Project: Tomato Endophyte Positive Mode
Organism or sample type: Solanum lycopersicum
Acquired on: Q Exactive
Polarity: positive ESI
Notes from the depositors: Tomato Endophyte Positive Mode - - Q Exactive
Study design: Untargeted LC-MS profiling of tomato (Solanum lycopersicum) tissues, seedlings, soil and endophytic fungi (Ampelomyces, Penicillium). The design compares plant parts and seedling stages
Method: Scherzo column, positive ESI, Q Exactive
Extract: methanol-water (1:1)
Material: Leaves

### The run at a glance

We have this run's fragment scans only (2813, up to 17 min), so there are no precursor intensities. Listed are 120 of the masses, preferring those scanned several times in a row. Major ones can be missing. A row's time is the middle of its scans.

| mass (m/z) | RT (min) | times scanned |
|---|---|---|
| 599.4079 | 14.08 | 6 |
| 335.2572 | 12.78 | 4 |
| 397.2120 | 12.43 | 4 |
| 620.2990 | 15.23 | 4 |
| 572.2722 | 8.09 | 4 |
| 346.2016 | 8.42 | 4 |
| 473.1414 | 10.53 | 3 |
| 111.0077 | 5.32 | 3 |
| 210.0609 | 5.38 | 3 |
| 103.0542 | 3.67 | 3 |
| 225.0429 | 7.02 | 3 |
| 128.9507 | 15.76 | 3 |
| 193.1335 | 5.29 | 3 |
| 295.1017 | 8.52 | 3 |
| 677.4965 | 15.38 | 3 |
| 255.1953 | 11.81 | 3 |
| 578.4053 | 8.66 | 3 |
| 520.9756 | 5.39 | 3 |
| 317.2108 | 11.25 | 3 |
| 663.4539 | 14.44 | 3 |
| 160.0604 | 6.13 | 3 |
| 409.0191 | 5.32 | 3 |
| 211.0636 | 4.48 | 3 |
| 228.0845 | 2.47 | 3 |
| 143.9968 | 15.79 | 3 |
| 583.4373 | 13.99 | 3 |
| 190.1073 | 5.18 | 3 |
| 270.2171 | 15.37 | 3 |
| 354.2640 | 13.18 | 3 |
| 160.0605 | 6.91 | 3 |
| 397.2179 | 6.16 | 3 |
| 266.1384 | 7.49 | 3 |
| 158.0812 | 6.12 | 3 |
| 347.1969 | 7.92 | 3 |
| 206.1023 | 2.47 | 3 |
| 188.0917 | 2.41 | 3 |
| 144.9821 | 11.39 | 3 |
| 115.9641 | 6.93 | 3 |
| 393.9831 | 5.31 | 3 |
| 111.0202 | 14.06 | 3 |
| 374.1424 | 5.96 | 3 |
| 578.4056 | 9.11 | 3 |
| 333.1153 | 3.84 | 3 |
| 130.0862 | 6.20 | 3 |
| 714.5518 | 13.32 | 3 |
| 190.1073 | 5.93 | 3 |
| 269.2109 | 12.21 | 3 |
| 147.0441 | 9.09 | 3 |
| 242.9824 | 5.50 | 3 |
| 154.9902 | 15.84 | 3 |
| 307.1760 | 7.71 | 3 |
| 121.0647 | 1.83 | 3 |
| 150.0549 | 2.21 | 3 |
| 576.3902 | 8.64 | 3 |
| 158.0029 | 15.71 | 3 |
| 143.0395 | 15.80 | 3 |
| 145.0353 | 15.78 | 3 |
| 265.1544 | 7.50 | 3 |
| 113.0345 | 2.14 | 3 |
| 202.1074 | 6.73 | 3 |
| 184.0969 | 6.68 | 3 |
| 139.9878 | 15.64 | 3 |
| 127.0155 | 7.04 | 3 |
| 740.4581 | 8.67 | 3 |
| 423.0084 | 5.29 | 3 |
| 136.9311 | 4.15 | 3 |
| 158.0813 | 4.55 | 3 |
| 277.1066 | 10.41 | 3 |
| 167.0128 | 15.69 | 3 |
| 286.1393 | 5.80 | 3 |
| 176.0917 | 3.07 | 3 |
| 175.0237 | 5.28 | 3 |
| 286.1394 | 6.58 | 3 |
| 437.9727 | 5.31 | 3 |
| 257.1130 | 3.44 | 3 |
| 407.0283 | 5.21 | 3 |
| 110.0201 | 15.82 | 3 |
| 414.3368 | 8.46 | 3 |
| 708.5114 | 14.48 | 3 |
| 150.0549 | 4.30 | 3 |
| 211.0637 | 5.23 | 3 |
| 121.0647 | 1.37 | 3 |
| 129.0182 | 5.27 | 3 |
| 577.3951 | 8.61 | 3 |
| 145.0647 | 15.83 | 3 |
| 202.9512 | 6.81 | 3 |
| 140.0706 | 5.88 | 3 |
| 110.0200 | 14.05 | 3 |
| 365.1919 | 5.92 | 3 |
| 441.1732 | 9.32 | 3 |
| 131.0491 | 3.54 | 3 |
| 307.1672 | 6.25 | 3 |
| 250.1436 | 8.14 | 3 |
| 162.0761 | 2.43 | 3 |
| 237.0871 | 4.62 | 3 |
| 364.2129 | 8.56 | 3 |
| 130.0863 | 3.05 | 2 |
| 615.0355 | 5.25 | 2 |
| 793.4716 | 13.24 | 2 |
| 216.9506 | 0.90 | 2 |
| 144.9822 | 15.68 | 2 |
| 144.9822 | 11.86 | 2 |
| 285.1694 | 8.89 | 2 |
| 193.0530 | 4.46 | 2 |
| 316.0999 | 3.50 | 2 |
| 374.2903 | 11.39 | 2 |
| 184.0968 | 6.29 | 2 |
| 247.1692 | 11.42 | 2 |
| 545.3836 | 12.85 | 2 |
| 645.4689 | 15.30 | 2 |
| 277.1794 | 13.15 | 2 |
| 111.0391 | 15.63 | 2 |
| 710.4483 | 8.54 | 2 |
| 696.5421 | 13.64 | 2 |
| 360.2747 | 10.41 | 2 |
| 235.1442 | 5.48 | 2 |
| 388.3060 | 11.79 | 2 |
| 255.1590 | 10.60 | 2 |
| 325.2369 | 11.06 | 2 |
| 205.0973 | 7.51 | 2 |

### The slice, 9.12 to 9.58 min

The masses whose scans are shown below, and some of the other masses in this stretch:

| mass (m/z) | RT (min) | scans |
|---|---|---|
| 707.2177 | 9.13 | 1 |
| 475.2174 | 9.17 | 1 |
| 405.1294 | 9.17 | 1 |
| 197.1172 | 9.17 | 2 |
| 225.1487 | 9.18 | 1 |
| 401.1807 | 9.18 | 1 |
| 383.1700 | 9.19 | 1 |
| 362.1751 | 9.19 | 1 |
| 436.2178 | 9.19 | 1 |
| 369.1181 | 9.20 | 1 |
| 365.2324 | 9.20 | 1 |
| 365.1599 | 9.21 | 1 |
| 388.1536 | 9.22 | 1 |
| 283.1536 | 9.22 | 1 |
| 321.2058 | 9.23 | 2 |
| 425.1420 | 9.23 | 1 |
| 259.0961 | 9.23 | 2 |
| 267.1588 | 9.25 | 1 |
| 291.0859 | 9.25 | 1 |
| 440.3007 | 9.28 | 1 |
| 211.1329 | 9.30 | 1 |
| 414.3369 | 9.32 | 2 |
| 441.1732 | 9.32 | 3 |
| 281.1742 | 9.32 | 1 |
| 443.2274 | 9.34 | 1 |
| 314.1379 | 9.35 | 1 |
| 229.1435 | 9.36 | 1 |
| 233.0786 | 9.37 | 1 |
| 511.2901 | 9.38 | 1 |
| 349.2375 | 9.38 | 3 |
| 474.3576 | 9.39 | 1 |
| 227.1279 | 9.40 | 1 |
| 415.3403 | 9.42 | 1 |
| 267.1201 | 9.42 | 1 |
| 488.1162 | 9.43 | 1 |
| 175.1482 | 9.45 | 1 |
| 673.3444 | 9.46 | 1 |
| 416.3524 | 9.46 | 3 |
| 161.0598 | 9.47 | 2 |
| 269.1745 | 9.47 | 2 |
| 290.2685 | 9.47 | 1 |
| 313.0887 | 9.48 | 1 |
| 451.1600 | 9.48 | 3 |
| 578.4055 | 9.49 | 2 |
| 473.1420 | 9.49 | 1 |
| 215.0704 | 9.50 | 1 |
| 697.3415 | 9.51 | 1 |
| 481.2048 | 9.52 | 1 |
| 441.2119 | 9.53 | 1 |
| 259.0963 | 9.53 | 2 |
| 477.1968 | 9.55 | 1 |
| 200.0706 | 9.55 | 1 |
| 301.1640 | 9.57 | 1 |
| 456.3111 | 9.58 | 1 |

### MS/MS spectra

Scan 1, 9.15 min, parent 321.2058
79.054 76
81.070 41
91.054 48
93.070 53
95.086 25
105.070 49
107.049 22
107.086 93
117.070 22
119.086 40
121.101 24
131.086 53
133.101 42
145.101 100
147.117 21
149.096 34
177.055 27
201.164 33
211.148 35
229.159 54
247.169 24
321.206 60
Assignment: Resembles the [M+H]+ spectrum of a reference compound (CC1=CC(=O)C(=O)C(C)CC(CO)C(C)CC2C=C(C)C2CC1, m/z 319.2268); the precursor differs by +O -CH2. Ion C19H29O4+, neutral C19H28O4. The link is tentative.
Fragment ions: 321.206 C19H29O4+ precursor | 229.159 C16H21O+ (C3H8O3 lost) | 201.164 C15H21+ | 149.096 C10H13O+ | 147.117 C11H15+ | 145.101 C11H13+ | 133.101 C10H13+ | 131.086 C10H11+ | 121.101 C9H13+ | 119.086 C9H11+ | 117.070 C9H9+ | 107.086 C8H11+ | 107.049 C7H7O+ | 105.070 C8H9+ | 95.086 C7H11+ | 93.070 C7H9+ | 91.054 C7H7+ | 81.070 C6H9+ | 79.054 C6H7+

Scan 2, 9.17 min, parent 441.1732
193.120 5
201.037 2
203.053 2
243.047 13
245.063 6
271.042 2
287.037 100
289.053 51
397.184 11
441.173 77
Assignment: C19H30NaO10+; most likely C19H30O10 as [M+Na]+. No structure assigned.
Fragment ions: 441.173 C19H30NaO10+ precursor | 397.184 C18H30NaO8+ (CO2 lost) | 289.053 C9H14NaO9+ | 287.037 C9H12NaO9+ | 245.063 C8H14NaO7+ | 243.047 C8H12NaO7+ | 193.120 C10H18NaO2+

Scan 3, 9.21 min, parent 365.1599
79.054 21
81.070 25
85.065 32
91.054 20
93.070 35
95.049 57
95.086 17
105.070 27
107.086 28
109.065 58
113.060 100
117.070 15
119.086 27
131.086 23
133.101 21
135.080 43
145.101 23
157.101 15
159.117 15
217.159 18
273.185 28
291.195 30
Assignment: Composition C19H25O7+; not identified further. A better scan would help confirm this.
Fragment ions: 217.159 C15H21O+ | 159.117 C12H15+ | 157.101 C12H13+ | 145.101 C11H13+ | 135.080 C9H11O+ | 133.101 C10H13+ | 131.086 C10H11+ | 119.086 C9H11+ | 117.070 C9H9+ | 113.060 C6H9O2+ | 109.065 C7H9O+ | 107.086 C8H11+ | 105.070 C8H9+ | 95.086 C7H11+ | 95.049 C6H7O+ | 93.070 C7H9+ | 91.054 C7H7+ | 85.065 C5H9O+ | 81.070 C6H9+ | 79.054 C6H7+

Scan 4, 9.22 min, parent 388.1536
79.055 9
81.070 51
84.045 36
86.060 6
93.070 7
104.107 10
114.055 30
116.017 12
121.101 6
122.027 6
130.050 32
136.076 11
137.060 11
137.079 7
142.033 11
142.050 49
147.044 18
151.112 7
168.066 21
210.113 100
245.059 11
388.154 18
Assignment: C16H26N3O6S+; most likely C16H25N3O6S as [M+H]+. No structure assigned. Likely class: Carboxylic acids and derivatives.
Fragment ions: 388.154 C16H26N3O6S+ precursor | 245.059 C9H13N2O4S+ | 210.113 C11H16NO3+ | 168.066 C8H10NO3+ | 151.112 C10H15O+ | 147.044 C9H7O2+ | 142.050 C6H8NO3+ | 137.060 C8H9O2+ | 136.076 C8H10NO+ | 130.050 C5H8NO3+ | 122.027 C3H8NO2S+ | 121.101 C9H13+ | 116.017 C4H6NOS+ | 114.055 C5H8NO2+ | 104.107 C5H14NO+ | 93.070 C7H9+ | 86.060 C4H8NO+ | 84.045 C4H6NO+ | 81.070 C6H9+ | 79.055 C6H7+

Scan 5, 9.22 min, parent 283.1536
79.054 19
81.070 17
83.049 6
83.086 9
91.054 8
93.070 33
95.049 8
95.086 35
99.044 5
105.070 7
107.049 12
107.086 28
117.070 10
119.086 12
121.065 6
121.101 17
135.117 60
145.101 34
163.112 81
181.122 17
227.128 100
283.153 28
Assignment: C15H23O5+; most likely C15H22O5 as [M+H]+. No structure assigned.
Fragment ions: 283.153 C15H23O5+ precursor | 227.128 C12H19O4+ (C3H4O lost) | 181.122 C11H17O2+ | 163.112 C11H15O+ | 145.101 C11H13+ | 135.117 C10H15+ | 121.101 C9H13+ | 121.065 C8H9O+ | 119.086 C9H11+ | 117.070 C9H9+ | 107.086 C8H11+ | 107.049 C7H7O+ | 105.070 C8H9+ | 99.044 C5H7O2+ | 95.086 C7H11+ | 95.049 C6H7O+ | 93.070 C7H9+ | 91.054 C7H7+ | 83.086 C6H11+ | 83.049 C5H7O+ | 81.070 C6H9+ | 79.054 C6H7+

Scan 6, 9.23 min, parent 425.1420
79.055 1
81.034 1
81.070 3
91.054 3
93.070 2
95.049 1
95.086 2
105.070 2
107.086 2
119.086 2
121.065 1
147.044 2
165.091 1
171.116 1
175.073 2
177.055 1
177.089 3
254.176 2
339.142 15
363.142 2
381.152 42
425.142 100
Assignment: C18H26NaO10+; most likely C18H26O10 as [M+Na]+. No structure assigned.
Fragment ions: 425.142 C18H26NaO10+ precursor | 381.152 C17H26NaO8+ (CO2 lost) | 339.142 C15H24NaO7+ (C3H2O3 lost) | 177.089 C9H14NaO2+ | 147.044 C9H7O2+ | 105.070 C8H9+ | 95.086 C7H11+ | 93.070 C7H9+ | 91.054 C7H7+ | 81.070 C6H9+

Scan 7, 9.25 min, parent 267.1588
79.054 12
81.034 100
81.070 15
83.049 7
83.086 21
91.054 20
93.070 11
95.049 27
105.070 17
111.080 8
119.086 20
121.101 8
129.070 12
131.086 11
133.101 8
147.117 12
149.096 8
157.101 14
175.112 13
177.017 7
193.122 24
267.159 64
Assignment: Composition C15H23O4+; not identified further.
Fragment ions: 267.159 C15H23O4+ precursor | 193.122 C12H17O2+ (C3H6O2 lost) | 175.112 C12H15O+ (C3H8O3 lost) | 157.101 C12H13+ | 149.096 C10H13O+ | 147.117 C11H15+ | 133.101 C10H13+ | 131.086 C10H11+ | 129.070 C10H9+ | 121.101 C9H13+ | 119.086 C9H11+ | 111.080 C7H11O+ | 105.070 C8H9+ | 95.049 C6H7O+ | 93.070 C7H9+ | 91.054 C7H7+ | 83.086 C6H11+ | 83.049 C5H7O+ | 81.070 C6H9+ | 81.034 C5H5O+ | 79.054 C6H7+

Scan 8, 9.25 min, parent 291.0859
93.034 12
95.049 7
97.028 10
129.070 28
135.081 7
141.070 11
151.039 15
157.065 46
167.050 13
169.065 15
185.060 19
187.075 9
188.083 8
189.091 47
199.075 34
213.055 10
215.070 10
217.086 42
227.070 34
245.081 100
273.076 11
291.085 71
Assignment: C15H15O6+; most likely C15H14O6 as [M+H]+. No structure assigned.
Fragment ions: 291.085 C15H15O6+ precursor | 273.076 C15H13O5+ (H2O lost) | 245.081 C14H13O4+ (CH2O2 lost) | 227.070 C14H11O3+ (CH2O2 + H2O lost) | 217.086 C13H13O3+ (C2H2O3 lost) | 215.070 C13H11O3+ (C2H4O3 lost) | 213.055 C13H9O3+ (C2H6O3 lost) | 199.075 C13H11O2+ (C2H4O4 lost) | 189.091 C12H13O2+ | 187.075 C12H11O2+ | 185.060 C12H9O2+ | 169.065 C12H9O+ | 167.050 C12H7O+ | 157.065 C11H9O+ | 151.039 C8H7O3+ | 141.070 C11H9+ | 135.081 C9H11O+ | 129.070 C10H9+ | 97.028 C5H5O2+ | 95.049 C6H7O+ | 93.034 C6H5O+

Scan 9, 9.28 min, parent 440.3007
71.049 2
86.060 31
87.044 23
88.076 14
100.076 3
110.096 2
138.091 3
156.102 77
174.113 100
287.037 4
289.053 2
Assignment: Ion formula probably C24H42NO6+.
Fragment ions: 174.113 C8H16NO3+ | 156.102 C8H14NO2+ | 88.076 C4H10NO+ | 87.044 C4H7O2+ | 86.060 C4H8NO+

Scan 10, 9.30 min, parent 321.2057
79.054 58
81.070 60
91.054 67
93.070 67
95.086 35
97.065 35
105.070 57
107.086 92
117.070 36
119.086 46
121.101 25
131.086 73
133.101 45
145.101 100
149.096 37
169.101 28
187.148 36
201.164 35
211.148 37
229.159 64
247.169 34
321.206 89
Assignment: Tentative: 3-HYDROXY-4-(SUCCIN-2-YL)-CARYOLANE delta-LACTONE (C19H28O4, [M+H]+), CC12CCC3C(CC3(C)C)C3(C1)OC(=O)CC(C(=O)O)C3CC2, or a close isomer. Class: Organoheterocyclic compounds / Lactones.
Fragment ions: 321.206 C19H29O4+ precursor | 169.101 C13H13+ | 145.101 C11H13+ | 133.101 C10H13+ | 131.086 C10H11+ | 121.101 C9H13+ | 119.086 C9H11+ | 117.070 C9H9+ | 107.086 C8H11+ | 105.070 C8H9+ | 95.086 C7H11+ | 93.070 C7H9+ | 91.054 C7H7+ | 81.070 C6H9+ | 79.054 C6H7+

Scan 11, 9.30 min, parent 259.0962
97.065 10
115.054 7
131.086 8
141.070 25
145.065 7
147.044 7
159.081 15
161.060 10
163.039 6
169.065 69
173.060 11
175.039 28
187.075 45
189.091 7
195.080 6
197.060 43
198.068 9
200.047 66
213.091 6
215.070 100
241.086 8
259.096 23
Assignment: Composition C15H15O4+; not identified further.
Fragment ions: 259.096 C15H15O4+ precursor | 241.086 C15H13O3+ (H2O lost) | 215.070 C13H11O3+ (C2H4O lost) | 213.091 C14H13O2+ (CH2O2 lost) | 200.047 C12H8O3+• | 197.060 C13H9O2+ (C2H6O2 lost) | 195.080 C14H11O+ (CH2O2 + H2O lost) | 189.091 C12H13O2+ (C3H2O2 lost) | 187.075 C12H11O2+ (C3H4O2 lost) | 175.039 C10H7O3+ (C5H8O lost) | 173.060 C11H9O2+ (C4H6O2 lost) | 169.065 C12H9O+ (C3H6O3 lost) | 163.039 C9H7O3+ (C6H8O lost) | 161.060 C10H9O2+ (C5H6O2 lost) | 159.081 C11H11O+ | 147.044 C9H7O2+ | 145.065 C10H9O+ | 141.070 C11H9+ | 131.086 C10H11+ | 115.054 C9H7+ | 97.065 C6H9O+

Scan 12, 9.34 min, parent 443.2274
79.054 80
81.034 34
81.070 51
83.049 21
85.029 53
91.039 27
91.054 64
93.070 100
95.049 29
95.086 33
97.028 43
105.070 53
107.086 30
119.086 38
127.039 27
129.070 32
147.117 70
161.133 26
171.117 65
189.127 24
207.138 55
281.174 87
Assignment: Composition C22H35O9+; not identified further.
Fragment ions: 281.174 C16H25O4+ | 207.138 C13H19O2+ | 189.127 C13H17O+ | 171.117 C13H15+ | 161.133 C12H17+ | 147.117 C11H15+ | 129.070 C10H9+ | 127.039 C6H7O3+ | 119.086 C9H11+ | 107.086 C8H11+ | 105.070 C8H9+ | 97.028 C5H5O2+ | 95.086 C7H11+ | 95.049 C6H7O+ | 93.070 C7H9+ | 91.054 C7H7+ | 91.039 C3H7O3+ | 85.029 C4H5O2+ | 83.049 C5H7O+ | 81.070 C6H9+ | 81.034 C5H5O+ | 79.054 C6H7+

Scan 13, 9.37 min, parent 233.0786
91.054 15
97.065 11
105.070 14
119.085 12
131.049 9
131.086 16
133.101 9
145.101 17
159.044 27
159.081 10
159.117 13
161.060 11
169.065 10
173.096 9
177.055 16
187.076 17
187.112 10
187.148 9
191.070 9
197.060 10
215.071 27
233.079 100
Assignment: C11H14NaO4+; most likely C11H14O4 as [M+Na]+. No structure assigned.
Fragment ions: 233.079 C11H14NaO4+ precursor | 191.070 C11H11O3+ | 177.055 C10H9O3+ | 161.060 C10H9O2+ | 159.081 C11H11O+ | 159.044 C10H7O2+ | 131.086 C10H11+ | 131.049 C9H7O+ | 119.085 C9H11+ | 105.070 C8H9+ | 97.065 C6H9O+ | 91.054 C7H7+

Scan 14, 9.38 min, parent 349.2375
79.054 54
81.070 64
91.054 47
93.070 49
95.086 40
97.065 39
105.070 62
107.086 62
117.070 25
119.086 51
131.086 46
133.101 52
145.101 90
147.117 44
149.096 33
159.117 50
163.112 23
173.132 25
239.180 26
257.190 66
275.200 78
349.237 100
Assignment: Composition C21H33O4+; not identified further.
Fragment ions: 349.237 C21H33O4+ precursor | 275.200 C18H27O2+ (C3H6O2 lost) | 257.190 C18H25O+ (C3H8O3 lost) | 239.180 C18H23+ | 173.132 C13H17+ | 163.112 C11H15O+ | 159.117 C12H15+ | 149.096 C10H13O+ | 147.117 C11H15+ | 145.101 C11H13+ | 133.101 C10H13+ | 131.086 C10H11+ | 119.086 C9H11+ | 117.070 C9H9+ | 107.086 C8H11+ | 105.070 C8H9+ | 97.065 C6H9O+ | 95.086 C7H11+ | 93.070 C7H9+ | 91.054 C7H7+ | 81.070 C6H9+ | 79.054 C6H7+

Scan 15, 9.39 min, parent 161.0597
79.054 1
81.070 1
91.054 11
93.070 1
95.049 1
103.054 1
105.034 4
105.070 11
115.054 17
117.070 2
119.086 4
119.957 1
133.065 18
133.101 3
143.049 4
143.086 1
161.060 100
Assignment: Composition C10H9O2+; not identified further.
Fragment ions: 161.060 C10H9O2+ precursor | 143.049 C10H7O+ (H2O lost) | 133.065 C9H9O+ (CO lost) | 117.070 C9H9+ (CO2 lost) | 115.054 C9H7+ (CH2O2 lost) | 105.070 C8H9+ (C2O2 lost) | 105.034 C7H5O+ (C3H4O lost) | 91.054 C7H7+ (C3H2O2 lost) | 79.054 C6H7+ (C4H2O2 lost)

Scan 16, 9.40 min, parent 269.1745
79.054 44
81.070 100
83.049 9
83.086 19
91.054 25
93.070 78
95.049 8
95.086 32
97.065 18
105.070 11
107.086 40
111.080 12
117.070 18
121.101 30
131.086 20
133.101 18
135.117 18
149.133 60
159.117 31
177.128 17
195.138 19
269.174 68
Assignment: Composition C15H25O4+; not identified further.
Fragment ions: 269.174 C15H25O4+ precursor | 195.138 C12H19O2+ (C3H6O2 lost) | 177.128 C12H17O+ (C3H8O3 lost) | 159.117 C12H15+ | 149.133 C11H17+ | 135.117 C10H15+ | 133.101 C10H13+ | 131.086 C10H11+ | 121.101 C9H13+ | 117.070 C9H9+ | 111.080 C7H11O+ | 107.086 C8H11+ | 105.070 C8H9+ | 97.065 C6H9O+ | 95.086 C7H11+ | 95.049 C6H7O+ | 93.070 C7H9+ | 91.054 C7H7+ | 83.086 C6H11+ | 83.049 C5H7O+ | 81.070 C6H9+ | 79.054 C6H7+

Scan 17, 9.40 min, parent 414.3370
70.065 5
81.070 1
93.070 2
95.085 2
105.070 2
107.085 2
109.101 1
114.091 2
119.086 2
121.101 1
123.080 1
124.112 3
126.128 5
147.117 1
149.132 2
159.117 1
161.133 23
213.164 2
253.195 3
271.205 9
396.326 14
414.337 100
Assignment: Composition C27H44NO2+; not identified further. Likely class: Steroids and steroid derivatives.
Fragment ions: 414.337 C27H44NO2+ precursor | 396.326 C27H42NO+ (H2O lost) | 271.205 C19H27O+ | 253.195 C19H25+ | 213.164 C16H21+ | 161.133 C12H17+ | 159.117 C12H15+ | 149.132 C11H17+ | 147.117 C11H15+ | 126.128 C8H16N+ | 124.112 C8H14N+ | 123.080 C8H11O+ | 121.101 C9H13+ | 119.086 C9H11+ | 114.091 C6H12NO+ | 109.101 C8H13+ | 107.085 C8H11+ | 105.070 C8H9+ | 95.085 C7H11+ | 93.070 C7H9+ | 81.070 C6H9+ | 70.065 C4H8N+

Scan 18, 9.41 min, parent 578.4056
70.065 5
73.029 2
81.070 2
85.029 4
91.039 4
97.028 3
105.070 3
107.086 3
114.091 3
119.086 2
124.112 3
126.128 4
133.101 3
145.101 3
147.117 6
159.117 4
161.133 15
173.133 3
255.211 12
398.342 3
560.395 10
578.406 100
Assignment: Composition C33H56NO7+; not identified further. Likely class: Steroids and steroid derivatives.
Fragment ions: 578.406 C33H56NO7+ precursor | 560.395 C33H54NO6+ (H2O lost) | 398.342 C27H44NO+ | 255.211 C19H27+ | 173.133 C13H17+ | 161.133 C12H17+ | 159.117 C12H15+ | 147.117 C11H15+ | 145.101 C11H13+ | 133.101 C10H13+ | 126.128 C8H16N+ | 124.112 C8H14N+ | 119.086 C9H11+ | 114.091 C6H12NO+ | 107.086 C8H11+ | 105.070 C8H9+ | 97.028 C5H5O2+ | 91.039 C3H7O3+ | 85.029 C4H5O2+ | 81.070 C6H9+ | 73.029 C3H5O2+ | 70.065 C4H8N+

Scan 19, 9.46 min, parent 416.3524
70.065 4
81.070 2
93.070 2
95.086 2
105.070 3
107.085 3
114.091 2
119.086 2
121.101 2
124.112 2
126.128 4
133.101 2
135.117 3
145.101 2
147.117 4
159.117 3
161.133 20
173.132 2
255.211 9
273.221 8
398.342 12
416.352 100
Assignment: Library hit: Tomatidine; C27H45NO2; [M+H]+; CC1CCC2(NC1)OC1CC3C4CCC5CC(O)CCC5(C)C4CCC3(C)C1C2C.
Fragment ions: 416.352 C27H46NO2+ precursor | 398.342 C27H44NO+ (H2O lost) | 273.221 C19H29O+ | 255.211 C19H27+ | 173.132 C13H17+ | 161.133 C12H17+ | 159.117 C12H15+ | 147.117 C11H15+ | 145.101 C11H13+ | 135.117 C10H15+ | 133.101 C10H13+ | 126.128 C8H16N+ | 124.112 C8H14N+ | 121.101 C9H13+ | 119.086 C9H11+ | 114.091 C6H12NO+ | 107.085 C8H11+ | 105.070 C8H9+ | 95.086 C7H11+ | 93.070 C7H9+ | 81.070 C6H9+ | 70.065 C4H8N+

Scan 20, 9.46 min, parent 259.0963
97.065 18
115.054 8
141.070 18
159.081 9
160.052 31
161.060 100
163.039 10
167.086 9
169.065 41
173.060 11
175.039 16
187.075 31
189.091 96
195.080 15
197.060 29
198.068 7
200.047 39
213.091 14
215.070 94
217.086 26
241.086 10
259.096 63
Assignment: Composition C15H15O4+; not identified further.
Fragment ions: 259.096 C15H15O4+ precursor | 241.086 C15H13O3+ (H2O lost) | 217.086 C13H13O3+ (C2H2O lost) | 215.070 C13H11O3+ (C2H4O lost) | 213.091 C14H13O2+ (CH2O2 lost) | 200.047 C12H8O3+• | 197.060 C13H9O2+ (C2H6O2 lost) | 195.080 C14H11O+ (CH2O2 + H2O lost) | 189.091 C12H13O2+ (C3H2O2 lost) | 187.075 C12H11O2+ (C3H4O2 lost) | 175.039 C10H7O3+ (C5H8O lost) | 173.060 C11H9O2+ (C4H6O2 lost) | 169.065 C12H9O+ (C3H6O3 lost) | 167.086 C13H11+ (C2H4O4 lost) | 163.039 C9H7O3+ (C6H8O lost) | 161.060 C10H9O2+ (C5H6O2 lost) | 160.052 C10H8O2+• | 159.081 C11H11O+ | 141.070 C11H9+ | 115.054 C9H7+ | 97.065 C6H9O+

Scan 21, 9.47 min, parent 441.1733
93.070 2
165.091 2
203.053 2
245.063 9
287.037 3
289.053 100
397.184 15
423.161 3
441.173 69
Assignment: C19H30NaO10+; most likely C19H30O10 as [M+Na]+. No structure assigned.
Chance of each structure for C19H30O10 [M+Na]+: 13% CC(C)C1=CC(OC2OC(COC(=O)CC(=O)O)C(O)C(O)C2O)C(C)(O)CC1 | 3% C=CC(C)(CCC=C(C)CO)OC1OC(COC(=O)CC(=O)O)C(O)C(O)C1O (in silico) | 84% none of these
Fragment ions: 441.173 C19H30NaO10+ precursor | 397.184 C18H30NaO8+ (CO2 lost) | 289.053 C9H14NaO9+ | 245.063 C8H14NaO7+

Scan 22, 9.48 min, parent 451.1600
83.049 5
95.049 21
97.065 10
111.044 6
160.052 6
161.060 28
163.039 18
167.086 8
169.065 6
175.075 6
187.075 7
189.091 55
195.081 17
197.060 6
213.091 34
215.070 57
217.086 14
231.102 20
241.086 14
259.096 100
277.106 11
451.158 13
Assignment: Composition C22H27O10+; not identified further.
Fragment ions: 451.158 C22H27O10+ precursor | 277.106 C15H17O5+ | 259.096 C15H15O4+ | 241.086 C15H13O3+ | 231.102 C14H15O3+ | 217.086 C13H13O3+ | 215.070 C13H11O3+ | 213.091 C14H13O2+ | 197.060 C13H9O2+ | 195.081 C14H11O+ | 189.091 C12H13O2+ | 187.075 C12H11O2+ | 175.075 C11H11O2+ | 169.065 C12H9O+ | 167.086 C13H11+ | 163.039 C9H7O3+ | 161.060 C10H9O2+ | 111.044 C6H7O2+ | 97.065 C6H9O+ | 95.049 C6H7O+ | 83.049 C5H7O+

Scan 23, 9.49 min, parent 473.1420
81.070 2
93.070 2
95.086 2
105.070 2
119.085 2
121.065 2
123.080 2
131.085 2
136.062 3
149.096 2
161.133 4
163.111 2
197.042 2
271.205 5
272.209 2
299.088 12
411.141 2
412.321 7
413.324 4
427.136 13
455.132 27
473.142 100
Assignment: C22H26NaO10+; most likely C22H26O10 as [M+Na]+. No structure assigned.
Fragment ions: 473.142 C22H26NaO10+ precursor | 455.132 C22H24NaO9+ (H2O lost) | 427.136 C21H24NaO8+ (CH2O2 lost) | 411.141 C21H24NaO7+ (CH2O3 lost) | 299.088 C15H16NaO5+ | 197.042 C7H10NaO5+ | 163.111 C11H15O+ | 161.133 C12H17+ | 149.096 C10H13O+ | 131.085 C10H11+ | 123.080 C8H11O+ | 121.065 C8H9O+ | 119.085 C9H11+ | 105.070 C8H9+ | 95.086 C7H11+ | 93.070 C7H9+ | 81.070 C6H9+

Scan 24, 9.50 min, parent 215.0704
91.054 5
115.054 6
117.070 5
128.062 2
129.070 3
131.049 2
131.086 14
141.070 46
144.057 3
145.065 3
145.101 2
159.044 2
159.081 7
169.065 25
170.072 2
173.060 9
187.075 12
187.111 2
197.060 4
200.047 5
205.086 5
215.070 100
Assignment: Composition C13H11O3+; not identified further.
Fragment ions: 215.070 C13H11O3+ precursor | 200.047 C12H8O3+• | 197.060 C13H9O2+ (H2O lost) | 187.075 C12H11O2+ (CO lost) | 173.060 C11H9O2+ (C2H2O lost) | 169.065 C12H9O+ (CH2O2 lost) | 159.081 C11H11O+ (C2O2 lost) | 159.044 C10H7O2+ (C3H4O lost) | 145.065 C10H9O+ (C3H2O2 lost) | 141.070 C11H9+ (C2H2O3 lost) | 131.086 C10H11+ (C3O3 lost) | 131.049 C9H7O+ (C4H4O2 lost) | 129.070 C10H9+ (C3H2O3 lost) | 117.070 C9H9+ (C4H2O3 lost) | 115.054 C9H7+ | 91.054 C7H7+

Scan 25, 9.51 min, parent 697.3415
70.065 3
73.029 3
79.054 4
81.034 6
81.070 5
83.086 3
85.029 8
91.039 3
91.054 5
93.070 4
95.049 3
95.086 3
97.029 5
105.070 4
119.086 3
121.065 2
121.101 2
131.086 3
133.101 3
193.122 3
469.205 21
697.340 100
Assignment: Small ions: 133.101 C10H13+, 131.086 C10H11+, 121.101 C9H13+, 121.065 C8H9O+, 119.086 C9H11+, 105.070 C8H9+, 97.029 C5H5O2+, 95.086 C7H11+, 95.049 C6H7O+, 93.070 C7H9+, 91.054 C7H7+, 91.039 C3H7O3+, 85.029 C4H5O2+, 83.086 C6H11+, 81.070 C6H9+, 81.034 C5H5O+, 79.054 C6H7+, 73.029 C3H5O2+, 70.065 C4H8N+. Possible markers: 91.054 (benzyl or tropylium).

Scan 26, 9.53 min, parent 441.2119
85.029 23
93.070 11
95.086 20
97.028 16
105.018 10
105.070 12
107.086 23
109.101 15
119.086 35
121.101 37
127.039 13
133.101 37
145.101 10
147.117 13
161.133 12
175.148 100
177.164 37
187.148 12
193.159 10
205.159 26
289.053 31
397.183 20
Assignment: Composition C22H33O9+; not identified further.
Fragment ions: 205.159 C14H21O+ | 193.159 C13H21O+ | 187.148 C14H19+ | 177.164 C13H21+ | 175.148 C13H19+ | 161.133 C12H17+ | 147.117 C11H15+ | 145.101 C11H13+ | 133.101 C10H13+ | 127.039 C6H7O3+ | 121.101 C9H13+ | 119.086 C9H11+ | 109.101 C8H13+ | 107.086 C8H11+ | 105.070 C8H9+ | 105.018 C3H5O4+ | 97.028 C5H5O2+ | 95.086 C7H11+ | 93.070 C7H9+ | 85.029 C4H5O2+

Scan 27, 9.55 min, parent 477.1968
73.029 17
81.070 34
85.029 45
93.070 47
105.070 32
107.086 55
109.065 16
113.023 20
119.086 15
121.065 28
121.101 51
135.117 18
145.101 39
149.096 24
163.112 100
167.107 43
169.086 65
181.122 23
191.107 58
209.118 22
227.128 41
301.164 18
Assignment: C21H33O12+; most likely C21H32O12 as [M+H]+. No structure assigned.
Fragment ions: 301.164 C15H25O6+ | 227.128 C12H19O4+ | 209.118 C12H17O3+ | 191.107 C12H15O2+ | 181.122 C11H17O2+ | 169.086 C9H13O3+ | 167.107 C10H15O2+ | 163.112 C11H15O+ | 149.096 C10H13O+ | 145.101 C11H13+ | 135.117 C10H15+ | 121.101 C9H13+ | 121.065 C8H9O+ | 119.086 C9H11+ | 113.023 C5H5O3+ | 109.065 C7H9O+ | 107.086 C8H11+ | 105.070 C8H9+ | 93.070 C7H9+ | 85.029 C4H5O2+ | 81.070 C6H9+ | 73.029 C3H5O2+

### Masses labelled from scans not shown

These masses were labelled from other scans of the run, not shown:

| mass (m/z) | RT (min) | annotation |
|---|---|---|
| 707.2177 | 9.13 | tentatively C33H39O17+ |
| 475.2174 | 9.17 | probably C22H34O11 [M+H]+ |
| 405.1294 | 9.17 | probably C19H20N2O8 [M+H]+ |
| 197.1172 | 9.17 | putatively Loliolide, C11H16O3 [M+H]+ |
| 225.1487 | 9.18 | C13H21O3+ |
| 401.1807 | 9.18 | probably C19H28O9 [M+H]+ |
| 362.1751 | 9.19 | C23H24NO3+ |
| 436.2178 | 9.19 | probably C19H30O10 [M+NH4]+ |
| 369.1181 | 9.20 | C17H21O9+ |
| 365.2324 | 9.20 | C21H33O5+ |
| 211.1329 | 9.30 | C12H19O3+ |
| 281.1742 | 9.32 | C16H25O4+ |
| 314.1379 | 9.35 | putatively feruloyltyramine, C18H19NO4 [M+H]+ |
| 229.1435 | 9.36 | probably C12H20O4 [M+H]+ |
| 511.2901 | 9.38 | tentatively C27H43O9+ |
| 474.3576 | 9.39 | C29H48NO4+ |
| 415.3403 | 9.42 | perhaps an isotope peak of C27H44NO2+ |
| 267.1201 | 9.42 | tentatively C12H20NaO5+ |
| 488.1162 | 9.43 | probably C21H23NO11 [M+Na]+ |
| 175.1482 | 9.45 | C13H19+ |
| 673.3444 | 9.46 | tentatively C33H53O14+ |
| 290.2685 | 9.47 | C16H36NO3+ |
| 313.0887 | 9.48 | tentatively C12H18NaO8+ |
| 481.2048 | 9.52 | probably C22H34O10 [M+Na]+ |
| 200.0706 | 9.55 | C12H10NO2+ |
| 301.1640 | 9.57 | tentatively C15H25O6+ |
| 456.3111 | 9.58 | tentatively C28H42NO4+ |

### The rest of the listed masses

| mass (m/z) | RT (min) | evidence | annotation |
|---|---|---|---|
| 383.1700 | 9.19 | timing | probably [M+H-H2O]+ of the molecule that gives 401.1807 (C19H28O9) |
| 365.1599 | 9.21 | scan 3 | probably C19H25O7+ |
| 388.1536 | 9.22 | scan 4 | probably C16H25N3O6S [M+H]+ |
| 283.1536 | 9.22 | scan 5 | probably C15H22O5 [M+H]+ |
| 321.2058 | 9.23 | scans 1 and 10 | tentatively 3-HYDROXY-4-(SUCCIN-2-YL)-CARYOLANE delta-LACTONE or an isomer, C19H28O4 [M+H]+ |
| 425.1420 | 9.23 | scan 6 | probably C18H26O10 [M+Na]+ |
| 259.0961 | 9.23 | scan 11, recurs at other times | C15H15O4+ (perhaps background, or a peak's tail) |
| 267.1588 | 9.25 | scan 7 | C15H23O4+ |
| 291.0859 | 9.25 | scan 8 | probably C15H14O6 [M+H]+ |
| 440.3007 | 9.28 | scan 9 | tentatively C24H42NO6+ |
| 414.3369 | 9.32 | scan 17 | C27H44NO2+ |
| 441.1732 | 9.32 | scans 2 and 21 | probably C19H30O10 [M+Na]+ |
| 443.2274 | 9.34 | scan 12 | C22H35O9+ |
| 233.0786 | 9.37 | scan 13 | probably C11H14O4 [M+Na]+ |
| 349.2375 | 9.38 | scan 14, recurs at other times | C21H33O4+ (perhaps background, or a peak's tail) |
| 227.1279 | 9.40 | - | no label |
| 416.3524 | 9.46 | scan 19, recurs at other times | putatively Tomatidine, C27H45NO2 [M+H]+ (perhaps background, or a peak's tail) |
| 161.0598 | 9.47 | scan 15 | C10H9O2+ |
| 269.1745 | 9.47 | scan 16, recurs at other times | C15H25O4+ (perhaps background, or a peak's tail) |
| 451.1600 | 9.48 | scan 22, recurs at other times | C22H27O10+ (perhaps background, or a peak's tail) |
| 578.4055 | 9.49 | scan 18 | C33H56NO7+ |
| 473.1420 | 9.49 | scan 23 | probably C22H26O10 [M+Na]+ |
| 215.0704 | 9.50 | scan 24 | C13H11O3+ |
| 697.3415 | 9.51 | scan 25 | no label |
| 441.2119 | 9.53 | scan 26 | C22H33O9+ |
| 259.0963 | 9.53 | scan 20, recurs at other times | C15H15O4+ (perhaps background, or a peak's tail) |
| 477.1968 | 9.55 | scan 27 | probably C21H32O12 [M+H]+ |

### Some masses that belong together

- At 9.18 min, 2 masses probably come from one molecule, C19H28O9: 401.1807 [M+H]+ and 383.1700 [M+H-H2O]+.